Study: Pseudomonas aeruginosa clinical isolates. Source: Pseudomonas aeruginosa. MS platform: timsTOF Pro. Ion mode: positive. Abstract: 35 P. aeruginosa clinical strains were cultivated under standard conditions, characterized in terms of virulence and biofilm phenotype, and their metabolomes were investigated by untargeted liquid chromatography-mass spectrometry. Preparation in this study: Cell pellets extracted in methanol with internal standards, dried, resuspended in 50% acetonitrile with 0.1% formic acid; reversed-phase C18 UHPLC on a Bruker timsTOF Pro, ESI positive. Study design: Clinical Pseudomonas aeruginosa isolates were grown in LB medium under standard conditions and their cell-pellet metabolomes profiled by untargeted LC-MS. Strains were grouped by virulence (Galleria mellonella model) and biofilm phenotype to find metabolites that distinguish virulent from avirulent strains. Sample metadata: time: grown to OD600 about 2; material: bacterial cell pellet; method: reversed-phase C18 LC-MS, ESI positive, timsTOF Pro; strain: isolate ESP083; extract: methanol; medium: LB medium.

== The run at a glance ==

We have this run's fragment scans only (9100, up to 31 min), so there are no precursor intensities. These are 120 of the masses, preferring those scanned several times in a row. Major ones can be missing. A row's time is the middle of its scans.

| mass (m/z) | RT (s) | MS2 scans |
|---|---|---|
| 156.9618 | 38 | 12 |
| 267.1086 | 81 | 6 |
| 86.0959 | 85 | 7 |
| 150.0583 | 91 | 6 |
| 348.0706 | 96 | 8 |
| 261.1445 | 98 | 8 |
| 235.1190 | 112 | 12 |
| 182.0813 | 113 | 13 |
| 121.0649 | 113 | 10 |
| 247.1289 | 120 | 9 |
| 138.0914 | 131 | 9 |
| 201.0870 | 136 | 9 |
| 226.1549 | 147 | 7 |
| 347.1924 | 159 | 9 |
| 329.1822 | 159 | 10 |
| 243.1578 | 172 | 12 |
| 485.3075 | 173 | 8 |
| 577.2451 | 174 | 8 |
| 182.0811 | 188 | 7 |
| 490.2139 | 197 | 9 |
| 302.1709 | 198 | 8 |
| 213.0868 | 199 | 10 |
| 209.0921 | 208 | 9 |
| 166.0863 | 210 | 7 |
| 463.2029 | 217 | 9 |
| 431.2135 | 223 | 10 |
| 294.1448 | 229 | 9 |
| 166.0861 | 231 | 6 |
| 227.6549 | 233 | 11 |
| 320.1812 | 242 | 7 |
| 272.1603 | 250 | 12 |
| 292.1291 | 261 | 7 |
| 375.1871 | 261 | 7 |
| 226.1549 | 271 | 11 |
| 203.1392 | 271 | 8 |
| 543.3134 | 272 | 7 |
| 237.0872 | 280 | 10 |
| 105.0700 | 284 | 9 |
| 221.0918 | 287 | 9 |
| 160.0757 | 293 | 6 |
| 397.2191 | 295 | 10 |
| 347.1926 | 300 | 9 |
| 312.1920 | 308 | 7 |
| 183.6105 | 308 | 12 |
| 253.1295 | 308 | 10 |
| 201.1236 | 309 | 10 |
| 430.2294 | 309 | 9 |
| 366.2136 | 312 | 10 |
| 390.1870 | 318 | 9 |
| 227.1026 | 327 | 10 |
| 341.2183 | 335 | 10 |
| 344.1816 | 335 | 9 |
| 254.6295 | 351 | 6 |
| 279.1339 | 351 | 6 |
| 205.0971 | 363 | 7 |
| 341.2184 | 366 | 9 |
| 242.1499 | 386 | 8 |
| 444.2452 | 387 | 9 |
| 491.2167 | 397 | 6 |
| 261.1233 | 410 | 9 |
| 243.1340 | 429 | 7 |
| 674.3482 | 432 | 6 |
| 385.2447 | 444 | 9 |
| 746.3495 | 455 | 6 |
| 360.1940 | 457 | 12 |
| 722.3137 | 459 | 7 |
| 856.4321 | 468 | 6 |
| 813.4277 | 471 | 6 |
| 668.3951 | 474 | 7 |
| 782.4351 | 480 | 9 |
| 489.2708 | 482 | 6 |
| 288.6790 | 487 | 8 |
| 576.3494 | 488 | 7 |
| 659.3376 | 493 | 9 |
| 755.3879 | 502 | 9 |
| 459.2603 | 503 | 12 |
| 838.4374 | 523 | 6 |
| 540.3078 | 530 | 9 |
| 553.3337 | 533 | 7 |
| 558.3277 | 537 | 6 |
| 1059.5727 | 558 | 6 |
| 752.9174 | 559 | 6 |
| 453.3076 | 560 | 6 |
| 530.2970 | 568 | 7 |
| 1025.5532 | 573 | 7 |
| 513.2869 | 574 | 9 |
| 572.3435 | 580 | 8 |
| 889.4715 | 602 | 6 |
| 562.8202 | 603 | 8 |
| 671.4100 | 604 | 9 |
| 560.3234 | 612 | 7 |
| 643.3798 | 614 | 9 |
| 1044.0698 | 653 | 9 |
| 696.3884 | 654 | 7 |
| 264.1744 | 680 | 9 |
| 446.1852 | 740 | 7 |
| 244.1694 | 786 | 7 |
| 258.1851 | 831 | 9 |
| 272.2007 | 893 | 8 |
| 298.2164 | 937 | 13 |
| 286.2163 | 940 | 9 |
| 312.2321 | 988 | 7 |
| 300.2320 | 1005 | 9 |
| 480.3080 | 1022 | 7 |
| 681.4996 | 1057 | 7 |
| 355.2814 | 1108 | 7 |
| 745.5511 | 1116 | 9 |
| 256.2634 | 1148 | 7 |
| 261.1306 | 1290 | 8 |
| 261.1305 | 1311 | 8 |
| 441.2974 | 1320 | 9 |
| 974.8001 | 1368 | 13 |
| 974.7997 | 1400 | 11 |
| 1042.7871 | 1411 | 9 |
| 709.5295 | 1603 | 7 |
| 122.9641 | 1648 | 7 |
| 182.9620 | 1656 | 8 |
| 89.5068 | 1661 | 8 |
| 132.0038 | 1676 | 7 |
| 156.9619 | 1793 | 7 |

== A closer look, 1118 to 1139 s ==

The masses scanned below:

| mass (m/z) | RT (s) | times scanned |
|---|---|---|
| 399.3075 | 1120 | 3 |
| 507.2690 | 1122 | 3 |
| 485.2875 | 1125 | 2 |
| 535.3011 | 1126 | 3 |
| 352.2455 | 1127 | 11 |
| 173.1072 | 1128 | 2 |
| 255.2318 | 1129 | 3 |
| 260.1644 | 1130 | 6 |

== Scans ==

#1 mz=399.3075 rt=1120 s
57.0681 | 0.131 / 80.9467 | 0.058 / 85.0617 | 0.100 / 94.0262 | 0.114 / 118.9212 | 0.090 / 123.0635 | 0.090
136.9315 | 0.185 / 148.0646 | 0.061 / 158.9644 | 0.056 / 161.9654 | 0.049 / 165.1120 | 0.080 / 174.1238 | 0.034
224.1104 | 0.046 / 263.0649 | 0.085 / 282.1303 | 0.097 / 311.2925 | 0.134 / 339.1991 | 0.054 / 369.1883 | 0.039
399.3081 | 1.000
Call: Low-mass fragments fit 174.1238 C7H16N3O2+, 165.1120 C7H17O4+.

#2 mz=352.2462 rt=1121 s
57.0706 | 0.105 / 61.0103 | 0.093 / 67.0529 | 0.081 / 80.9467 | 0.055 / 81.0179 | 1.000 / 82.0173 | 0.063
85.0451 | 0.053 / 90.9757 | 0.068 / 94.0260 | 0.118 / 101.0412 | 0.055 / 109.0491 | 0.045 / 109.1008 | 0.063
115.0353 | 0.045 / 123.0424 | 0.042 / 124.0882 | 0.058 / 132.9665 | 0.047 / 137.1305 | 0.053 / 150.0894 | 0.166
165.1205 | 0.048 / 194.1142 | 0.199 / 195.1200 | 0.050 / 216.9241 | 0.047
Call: Ion formula probably C18H35NNaO4+. This scan alone may not settle the call.
Peak assignments: 150.0894: C7H13NNaO+; 123.0424: C5H8NaO2+; 109.1008: C8H13+; 109.0491: C3H9O4+; 94.0260: C3H5NNaO+; 57.0706: C4H9+
Chance of each structure for C18H35NO4 [M+Na]+: CCCCCCCCC1OOC(CCCCCCCC(N)=O)O1 (in silico), p=10%; something else, p=90%

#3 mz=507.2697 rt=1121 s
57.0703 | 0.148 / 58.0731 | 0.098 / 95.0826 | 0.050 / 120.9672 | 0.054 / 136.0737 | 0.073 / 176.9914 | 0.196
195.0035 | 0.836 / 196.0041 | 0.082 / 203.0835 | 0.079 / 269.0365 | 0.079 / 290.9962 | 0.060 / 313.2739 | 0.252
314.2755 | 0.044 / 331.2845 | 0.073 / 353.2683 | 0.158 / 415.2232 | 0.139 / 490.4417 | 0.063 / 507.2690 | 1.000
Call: Probably LPG 16:0, C22H45O9P, as [M+Na]+.
Peak assignments: 507.2690: precursor; 353.2683: C21H37O4+; 331.2845: C19H39O4+; 313.2739: C19H37O3+; 195.0035: C3H9NaO6P+; 176.9914: C3H7NaO5P+; 57.0703: C4H9+

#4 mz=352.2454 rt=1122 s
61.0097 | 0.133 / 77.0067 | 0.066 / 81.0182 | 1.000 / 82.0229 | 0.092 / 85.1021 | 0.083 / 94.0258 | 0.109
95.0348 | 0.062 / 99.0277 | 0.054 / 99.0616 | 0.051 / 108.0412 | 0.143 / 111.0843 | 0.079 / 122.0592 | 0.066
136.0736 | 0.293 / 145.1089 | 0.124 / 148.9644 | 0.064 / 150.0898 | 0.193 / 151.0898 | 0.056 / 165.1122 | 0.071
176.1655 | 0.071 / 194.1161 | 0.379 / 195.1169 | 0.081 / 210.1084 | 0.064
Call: Ion formula probably C18H35NNaO4+. This scan alone may not settle the call.
Peak assignments: 194.1161: C9H17NNaO2+; 176.1655: C9H22NO2+; 165.1122: C7H17O4+; 150.0898: C7H13NNaO+; 136.0736: C6H11NNaO+; 122.0592: C7H8NO+; 108.0412: C4H7NNaO+; 95.0348: C2H7O4+; 94.0258: C3H5NNaO+; 85.1021: C6H13+
Chance of each structure for C18H35NO4 [M+Na]+: CCCCCCCCC1OOC(CCCCCCCC(N)=O)O1 (in silico), p=11%; something else, p=89%

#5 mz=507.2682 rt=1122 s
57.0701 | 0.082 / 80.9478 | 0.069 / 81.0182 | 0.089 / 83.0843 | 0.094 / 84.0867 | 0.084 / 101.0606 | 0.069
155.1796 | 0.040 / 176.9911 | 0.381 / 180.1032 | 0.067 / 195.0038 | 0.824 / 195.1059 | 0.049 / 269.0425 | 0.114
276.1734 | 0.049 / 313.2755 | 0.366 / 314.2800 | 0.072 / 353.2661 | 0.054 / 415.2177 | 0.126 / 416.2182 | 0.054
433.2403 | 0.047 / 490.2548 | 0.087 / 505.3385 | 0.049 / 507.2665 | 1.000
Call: Ion formula probably C22H45NaO9P+. This scan alone may not settle the call.

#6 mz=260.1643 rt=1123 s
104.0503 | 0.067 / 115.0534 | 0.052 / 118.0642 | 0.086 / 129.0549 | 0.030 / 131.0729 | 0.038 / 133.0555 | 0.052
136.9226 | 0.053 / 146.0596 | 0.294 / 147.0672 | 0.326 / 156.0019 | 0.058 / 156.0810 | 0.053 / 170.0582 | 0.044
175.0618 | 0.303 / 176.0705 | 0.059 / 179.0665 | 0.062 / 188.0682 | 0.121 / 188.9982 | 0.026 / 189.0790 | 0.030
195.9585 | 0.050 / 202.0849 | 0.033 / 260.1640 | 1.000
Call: Likely formula C16H21NO2 ([M+H]+, ion C16H22NO2+). This scan alone may not settle the call.
Peak assignments: 260.1640: precursor; 176.0705: C10H10NO2+ (C6H12 lost); 175.0618: C10H9NO2+•; 156.0810: C11H10N+; 147.0672: C9H9NO+•; 146.0596: C9H8NO+; 131.0729: C9H9N+•; 118.0642: C8H8N+; 115.0534: C9H7+; 104.0503: C7H6N+
Chance of each structure for C16H21NO2 [M+H]+: 2-heptyl-3-hydroxy-4(1H)-Quinolone, CCCCCCCc1nc2ccccc2c(O)c1O, p=47%; something else, p=53%

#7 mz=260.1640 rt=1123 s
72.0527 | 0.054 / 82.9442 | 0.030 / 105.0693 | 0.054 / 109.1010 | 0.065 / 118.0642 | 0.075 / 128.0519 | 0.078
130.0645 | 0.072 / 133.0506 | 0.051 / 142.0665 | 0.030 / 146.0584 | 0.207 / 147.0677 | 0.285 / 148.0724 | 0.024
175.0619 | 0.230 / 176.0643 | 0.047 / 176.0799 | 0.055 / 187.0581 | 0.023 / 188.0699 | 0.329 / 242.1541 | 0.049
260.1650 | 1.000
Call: Tentatively 2-heptyl-3-hydroxy-4(1H)-Quinolone, CCCCCCCc1nc2ccccc2c(O)c1O (C16H21NO2, [M+H]+).
Peak assignments: 260.1650: precursor; 242.1541: C16H20NO+ (H2O lost); 188.0699: C11H10NO2+ (C5H12 lost); 175.0619: C10H9NO2+•; 147.0677: C9H9NO+•; 130.0645: C9H8N+; 118.0642: C8H8N+; 109.1010: C8H13+; 105.0693: C8H9+
Chance of each structure for C16H21NO2 [M+H]+: 2-heptyl-3-hydroxy-4(1H)-Quinolone, CCCCCCCc1nc2ccccc2c(O)c1O, p=68%; something else, p=32%

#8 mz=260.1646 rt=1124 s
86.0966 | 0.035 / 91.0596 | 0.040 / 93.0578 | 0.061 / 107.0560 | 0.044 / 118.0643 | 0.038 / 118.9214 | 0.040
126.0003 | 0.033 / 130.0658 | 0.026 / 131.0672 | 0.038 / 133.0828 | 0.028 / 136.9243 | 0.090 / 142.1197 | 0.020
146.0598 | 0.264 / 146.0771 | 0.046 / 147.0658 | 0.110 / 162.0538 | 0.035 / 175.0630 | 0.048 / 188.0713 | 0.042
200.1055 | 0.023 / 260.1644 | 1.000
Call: Tentatively 2-heptyl-3-hydroxy-4(1H)-Quinolone, CCCCCCCc1nc2ccccc2c(O)c1O (C16H21NO2, [M+H]+).

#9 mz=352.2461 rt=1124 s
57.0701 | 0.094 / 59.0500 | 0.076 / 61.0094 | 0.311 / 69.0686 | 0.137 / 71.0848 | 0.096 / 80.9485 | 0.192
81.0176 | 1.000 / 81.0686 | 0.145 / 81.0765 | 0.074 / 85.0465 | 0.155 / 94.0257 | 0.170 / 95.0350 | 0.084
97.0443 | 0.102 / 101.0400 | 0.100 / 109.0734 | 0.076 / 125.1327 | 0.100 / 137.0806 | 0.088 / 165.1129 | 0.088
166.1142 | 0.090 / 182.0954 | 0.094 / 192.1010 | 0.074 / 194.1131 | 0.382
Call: Ion formula probably C18H35NNaO4+. This scan alone may not settle the call.

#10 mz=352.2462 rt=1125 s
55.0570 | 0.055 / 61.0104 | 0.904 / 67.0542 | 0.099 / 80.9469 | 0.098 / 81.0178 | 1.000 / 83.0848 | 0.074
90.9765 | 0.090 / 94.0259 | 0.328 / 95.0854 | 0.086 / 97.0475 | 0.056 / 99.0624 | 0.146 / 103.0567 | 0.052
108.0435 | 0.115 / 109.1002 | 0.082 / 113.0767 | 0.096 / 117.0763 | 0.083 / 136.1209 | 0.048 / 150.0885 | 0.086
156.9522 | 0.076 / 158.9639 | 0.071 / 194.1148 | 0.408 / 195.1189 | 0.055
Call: Ion formula probably C18H35NNaO4+.
Peak assignments: 194.1148: C9H17NNaO2+; 150.0885: C7H13NNaO+; 108.0435: C6H6NO+; 95.0854: C7H11+; 94.0259: C3H5NNaO+; 83.0848: C6H11+; 67.0542: C5H7+
Chance of each structure for C18H35NO4 [M+Na]+: CCCCCCCCC1OOC(CCCCCCCC(N)=O)O1 (in silico), p=14%; something else, p=86%

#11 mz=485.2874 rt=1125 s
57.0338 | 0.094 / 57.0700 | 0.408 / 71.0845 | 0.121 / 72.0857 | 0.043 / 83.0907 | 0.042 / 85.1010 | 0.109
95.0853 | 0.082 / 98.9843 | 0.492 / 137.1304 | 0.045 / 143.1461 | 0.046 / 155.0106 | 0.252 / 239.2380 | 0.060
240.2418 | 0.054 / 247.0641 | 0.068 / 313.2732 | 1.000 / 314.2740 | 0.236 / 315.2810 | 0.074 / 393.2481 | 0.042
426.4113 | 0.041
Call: Appears at about the same time as scan 3, and together they fit one molecule, C22H45O9P, as [M+Na]+ there and [M+H]+ here. Probably LPG 16:0, C22H45O9P, as [M+H]+.
Peak assignments: 313.2732: C19H37O3+; 155.0106: C3H8O5P+; 98.9843: H4O4P+; 95.0853: C7H11+; 85.1010: C6H13+; 57.0700: C4H9+; 57.0338: C3H5O+

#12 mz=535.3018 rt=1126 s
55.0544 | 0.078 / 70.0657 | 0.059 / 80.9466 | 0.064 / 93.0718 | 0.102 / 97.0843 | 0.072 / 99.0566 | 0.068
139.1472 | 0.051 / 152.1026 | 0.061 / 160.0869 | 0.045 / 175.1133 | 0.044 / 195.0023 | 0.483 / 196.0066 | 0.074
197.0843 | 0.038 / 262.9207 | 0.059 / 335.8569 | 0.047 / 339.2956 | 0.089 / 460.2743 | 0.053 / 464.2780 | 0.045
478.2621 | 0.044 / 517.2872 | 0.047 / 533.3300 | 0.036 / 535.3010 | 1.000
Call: Low-mass fragments fit 160.0869 C9H10N3+, 70.0657 C4H8N+, 55.0544 C4H7+.

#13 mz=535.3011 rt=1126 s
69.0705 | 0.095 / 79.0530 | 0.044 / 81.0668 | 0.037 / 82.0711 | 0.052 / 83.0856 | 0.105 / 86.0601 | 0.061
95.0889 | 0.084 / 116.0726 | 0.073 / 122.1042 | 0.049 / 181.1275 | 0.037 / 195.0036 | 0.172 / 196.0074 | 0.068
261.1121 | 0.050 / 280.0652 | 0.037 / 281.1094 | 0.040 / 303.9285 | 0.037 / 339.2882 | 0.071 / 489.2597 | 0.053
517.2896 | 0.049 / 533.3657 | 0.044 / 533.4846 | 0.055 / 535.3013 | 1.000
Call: Precursor loses H2O to 517.2896, C2H6O to 489.2597. Low-mass fragments fit 86.0601 C4H8NO+, 83.0856 C6H11+.

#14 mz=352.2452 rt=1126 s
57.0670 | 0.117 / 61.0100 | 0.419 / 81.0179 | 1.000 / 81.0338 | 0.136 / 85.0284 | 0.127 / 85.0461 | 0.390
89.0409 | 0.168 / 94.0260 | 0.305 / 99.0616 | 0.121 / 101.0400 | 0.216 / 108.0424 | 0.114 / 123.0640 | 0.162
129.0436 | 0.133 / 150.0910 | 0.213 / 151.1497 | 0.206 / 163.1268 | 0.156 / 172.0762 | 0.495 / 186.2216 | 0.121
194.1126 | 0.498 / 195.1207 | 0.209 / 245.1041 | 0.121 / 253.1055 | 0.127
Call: Ion formula probably C18H35NNaO4+. This scan alone may not settle the call. Some main peaks are unassigned, so the spectrum may be mixed.

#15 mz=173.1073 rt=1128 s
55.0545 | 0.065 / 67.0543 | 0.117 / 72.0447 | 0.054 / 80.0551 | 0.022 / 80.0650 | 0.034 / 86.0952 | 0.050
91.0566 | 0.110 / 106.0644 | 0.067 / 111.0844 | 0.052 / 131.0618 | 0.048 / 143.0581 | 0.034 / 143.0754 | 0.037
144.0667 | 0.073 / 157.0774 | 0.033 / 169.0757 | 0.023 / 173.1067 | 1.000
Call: Ion formula probably C11H13N2+.

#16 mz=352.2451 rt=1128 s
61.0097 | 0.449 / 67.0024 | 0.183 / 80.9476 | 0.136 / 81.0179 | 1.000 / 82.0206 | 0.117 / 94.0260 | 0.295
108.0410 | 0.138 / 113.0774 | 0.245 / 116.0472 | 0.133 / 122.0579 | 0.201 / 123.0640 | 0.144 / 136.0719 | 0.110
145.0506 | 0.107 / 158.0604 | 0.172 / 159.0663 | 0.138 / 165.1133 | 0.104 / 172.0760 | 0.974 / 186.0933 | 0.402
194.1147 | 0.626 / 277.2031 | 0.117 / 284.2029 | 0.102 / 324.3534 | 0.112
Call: Ion formula probably C18H35NNaO4+. This scan alone may not settle the call.

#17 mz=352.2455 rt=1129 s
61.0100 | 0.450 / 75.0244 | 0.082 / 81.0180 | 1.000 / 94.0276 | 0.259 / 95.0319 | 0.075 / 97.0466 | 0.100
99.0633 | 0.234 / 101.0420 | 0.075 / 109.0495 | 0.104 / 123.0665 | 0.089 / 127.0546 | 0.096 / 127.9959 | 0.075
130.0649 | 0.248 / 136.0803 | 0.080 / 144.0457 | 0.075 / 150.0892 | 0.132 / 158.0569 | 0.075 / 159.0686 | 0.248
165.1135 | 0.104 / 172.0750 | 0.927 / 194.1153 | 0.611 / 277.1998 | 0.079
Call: Ion formula probably C18H35NNaO4+. This scan alone may not settle the call.

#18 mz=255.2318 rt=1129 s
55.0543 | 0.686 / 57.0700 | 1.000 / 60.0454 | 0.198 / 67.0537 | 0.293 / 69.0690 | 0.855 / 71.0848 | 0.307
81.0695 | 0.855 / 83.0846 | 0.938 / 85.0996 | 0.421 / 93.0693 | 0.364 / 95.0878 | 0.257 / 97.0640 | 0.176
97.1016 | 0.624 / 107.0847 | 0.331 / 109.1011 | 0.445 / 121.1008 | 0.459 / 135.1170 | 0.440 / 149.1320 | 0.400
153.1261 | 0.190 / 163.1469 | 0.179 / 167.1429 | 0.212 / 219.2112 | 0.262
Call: The ion is C16H31O2+. Likely class: Fatty Acyls.
Peak assignments: 219.2112: C16H27+ (2 H2O lost); 167.1429: C11H19O+ (C5H12O lost); 135.1170: C10H15+; 121.1008: C9H13+; 109.1011: C8H13+; 107.0847: C8H11+; 97.1016: C7H13+; 97.0640: C6H9O+; 93.0693: C7H9+; 83.0846: C6H11+; 81.0695: C6H9+; 71.0848: C5H11+; 69.0690: C5H9+; 67.0537: C5H7+; 57.0700: C4H9+; 55.0543: C4H7+

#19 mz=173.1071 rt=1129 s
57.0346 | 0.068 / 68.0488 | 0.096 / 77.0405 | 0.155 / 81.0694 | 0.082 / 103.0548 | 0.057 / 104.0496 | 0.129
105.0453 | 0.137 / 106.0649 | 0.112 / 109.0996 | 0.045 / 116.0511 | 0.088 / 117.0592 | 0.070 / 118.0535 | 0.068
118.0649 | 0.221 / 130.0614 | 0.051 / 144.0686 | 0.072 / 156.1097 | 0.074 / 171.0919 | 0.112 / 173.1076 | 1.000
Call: The ion is C11H13N2+.
Peak assignments: 173.1076: precursor; 144.0686: C9H8N2+•; 118.0649: C8H8N+ (C3H5N lost); 118.0535: C7H6N2+•; 106.0649: C7H8N+ (C4H5N lost); 105.0453: C6H5N2+ (C5H8 lost); 104.0496: C7H6N+ (C4H7N lost); 103.0548: C8H7+ (C3H6N2 lost); 81.0694: C6H9+ (C5H4N2 lost); 68.0488: C4H6N+

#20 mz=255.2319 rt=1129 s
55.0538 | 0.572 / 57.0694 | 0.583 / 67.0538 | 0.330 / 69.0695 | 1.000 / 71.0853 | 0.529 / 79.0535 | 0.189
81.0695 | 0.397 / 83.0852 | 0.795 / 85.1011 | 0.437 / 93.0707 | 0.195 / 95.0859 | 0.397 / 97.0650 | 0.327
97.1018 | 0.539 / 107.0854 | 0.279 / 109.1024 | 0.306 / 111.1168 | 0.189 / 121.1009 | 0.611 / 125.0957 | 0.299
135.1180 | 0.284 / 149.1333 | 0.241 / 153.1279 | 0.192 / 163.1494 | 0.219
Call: The ion is C16H31O2+.
Peak assignments: 153.1279: C10H17O+; 125.0957: C8H13O+; 121.1009: C9H13+; 111.1168: C8H15+; 107.0854: C8H11+; 97.1018: C7H13+; 97.0650: C6H9O+; 95.0859: C7H11+; 93.0707: C7H9+; 85.1011: C6H13+; 83.0852: C6H11+; 81.0695: C6H9+; 79.0535: C6H7+; 71.0853: C5H11+; 69.0695: C5H9+; 67.0538: C5H7+; 57.0694: C4H9+; 55.0538: C4H7+

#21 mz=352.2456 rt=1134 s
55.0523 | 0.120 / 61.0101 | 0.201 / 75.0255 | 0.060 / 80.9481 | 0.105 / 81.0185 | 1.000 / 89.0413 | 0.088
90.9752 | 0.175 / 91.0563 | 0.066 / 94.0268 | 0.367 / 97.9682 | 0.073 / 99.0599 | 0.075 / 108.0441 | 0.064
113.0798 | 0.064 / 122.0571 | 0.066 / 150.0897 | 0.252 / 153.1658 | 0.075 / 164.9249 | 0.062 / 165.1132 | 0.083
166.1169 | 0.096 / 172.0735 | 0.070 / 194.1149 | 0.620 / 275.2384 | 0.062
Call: Likely formula C18H35NO4 ([M+Na]+, ion C18H35NNaO4+).
Peak assignments: 194.1149: C9H17NNaO2+; 165.1132: C7H17O4+; 150.0897: C7H13NNaO+; 122.0571: C5H9NNaO+; 108.0441: C6H6NO+; 94.0268: C3H5NNaO+
Chance of each structure for C18H35NO4 [M+Na]+: CCCCCCCCC1OOC(CCCCCCCC(N)=O)O1 (in silico), p=19%; something else, p=81%

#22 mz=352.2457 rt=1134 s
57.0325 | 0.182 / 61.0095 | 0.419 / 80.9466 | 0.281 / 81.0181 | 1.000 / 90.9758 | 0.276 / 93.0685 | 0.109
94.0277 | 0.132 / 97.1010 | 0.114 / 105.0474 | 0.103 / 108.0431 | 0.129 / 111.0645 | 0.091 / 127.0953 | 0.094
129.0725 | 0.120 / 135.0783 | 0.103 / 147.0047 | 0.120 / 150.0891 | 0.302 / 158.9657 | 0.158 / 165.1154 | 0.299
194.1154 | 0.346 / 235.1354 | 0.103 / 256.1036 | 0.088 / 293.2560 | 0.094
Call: Ion formula probably C18H35NNaO4+.
Peak assignments: 194.1154: C9H17NNaO2+; 165.1154: C10H15NO+•; 150.0891: C7H13NNaO+; 135.0783: C7H12NaO+; 97.1010: C7H13+; 57.0325: C3H5O+
Chance of each structure for C18H35NO4 [M+Na]+: CCCCCCCCC1OOC(CCCCCCCC(N)=O)O1 (in silico), p=14%; something else, p=86%

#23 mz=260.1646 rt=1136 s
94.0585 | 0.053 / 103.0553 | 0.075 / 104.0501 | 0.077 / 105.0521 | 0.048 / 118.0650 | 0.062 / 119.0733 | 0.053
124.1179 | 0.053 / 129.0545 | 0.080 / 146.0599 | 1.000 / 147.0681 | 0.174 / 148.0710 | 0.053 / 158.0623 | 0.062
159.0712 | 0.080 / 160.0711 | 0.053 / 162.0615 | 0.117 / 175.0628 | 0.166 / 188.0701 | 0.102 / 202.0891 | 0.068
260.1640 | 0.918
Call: Tentatively 2-heptyl-3-hydroxy-4(1H)-Quinolone, CCCCCCCc1nc2ccccc2c(O)c1O (C16H21NO2, [M+H]+). Likely class: Quinolines and derivatives.
Peak assignments: 260.1640: precursor; 188.0701: C11H10NO2+ (C5H12 lost); 175.0628: C10H9NO2+•; 147.0681: C9H9NO+•; 146.0599: C9H8NO+; 118.0650: C8H8N+; 104.0501: C7H6N+
Chance of each structure for C16H21NO2 [M+H]+: 2-heptyl-3-hydroxy-4(1H)-Quinolone, CCCCCCCc1nc2ccccc2c(O)c1O, p=67%; something else, p=33%

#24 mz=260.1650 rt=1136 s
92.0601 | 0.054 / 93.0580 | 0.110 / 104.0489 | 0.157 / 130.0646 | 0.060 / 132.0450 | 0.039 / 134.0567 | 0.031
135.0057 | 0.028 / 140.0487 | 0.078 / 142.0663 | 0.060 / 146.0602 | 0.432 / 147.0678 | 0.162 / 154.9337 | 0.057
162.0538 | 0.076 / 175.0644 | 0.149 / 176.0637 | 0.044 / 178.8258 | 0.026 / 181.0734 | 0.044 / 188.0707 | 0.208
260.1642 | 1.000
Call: Tentatively 2-heptyl-3-hydroxy-4(1H)-Quinolone, CCCCCCCc1nc2ccccc2c(O)c1O (C16H21NO2, [M+H]+). Likely class: Quinolines and derivatives.
Peak assignments: 260.1642: precursor; 188.0707: C11H10NO2+ (C5H12 lost); 147.0678: C9H9NO+•; 146.0602: C9H8NO+; 140.0487: C10H6N+; 132.0450: C8H6NO+; 130.0646: C9H8N+; 104.0489: C7H6N+; 93.0580: C6H7N+•
Chance of each structure for C16H21NO2 [M+H]+: 2-heptyl-3-hydroxy-4(1H)-Quinolone, CCCCCCCc1nc2ccccc2c(O)c1O, p=68%; something else, p=32%

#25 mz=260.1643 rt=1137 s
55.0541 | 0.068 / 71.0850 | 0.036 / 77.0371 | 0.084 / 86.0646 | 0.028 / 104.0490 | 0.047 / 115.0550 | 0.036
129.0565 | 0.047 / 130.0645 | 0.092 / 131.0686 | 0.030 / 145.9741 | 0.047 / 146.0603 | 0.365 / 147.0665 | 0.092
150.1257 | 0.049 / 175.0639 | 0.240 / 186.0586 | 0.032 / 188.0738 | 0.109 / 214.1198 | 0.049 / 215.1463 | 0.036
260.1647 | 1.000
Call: The ion is C16H22NO2+. This scan alone may not settle the call.

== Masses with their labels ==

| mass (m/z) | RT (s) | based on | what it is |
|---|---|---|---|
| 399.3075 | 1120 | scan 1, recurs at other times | unassigned (perhaps background, or a peak's tail) |
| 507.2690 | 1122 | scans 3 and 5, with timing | probably [M+Na]+ of the molecule that gives 485.2875 (likely LPG 16:0) |
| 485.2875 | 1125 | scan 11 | likely LPG 16:0, C22H45O9P [M+H]+ |
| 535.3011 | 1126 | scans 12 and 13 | unassigned |
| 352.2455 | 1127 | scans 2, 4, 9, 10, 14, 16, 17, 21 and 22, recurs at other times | probably C18H35NO4 [M+Na]+ (perhaps background, or a peak's tail) |
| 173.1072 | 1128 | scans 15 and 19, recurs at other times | tentatively C11H13N2+ (perhaps background, or a peak's tail) |
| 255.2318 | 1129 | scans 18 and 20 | C16H31O2+ |
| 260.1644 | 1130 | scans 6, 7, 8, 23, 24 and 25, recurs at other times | tentatively 2-heptyl-3-hydroxy-4(1H)-Quinolone, C16H21NO2 [M+H]+ (perhaps background, or a peak's tail) |

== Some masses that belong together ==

- At 1125 s, 2 masses probably come from one molecule, likely LPG 16:0 (C22H45O9P): 485.2875 [M+H]+ and 507.2690 [M+Na]+.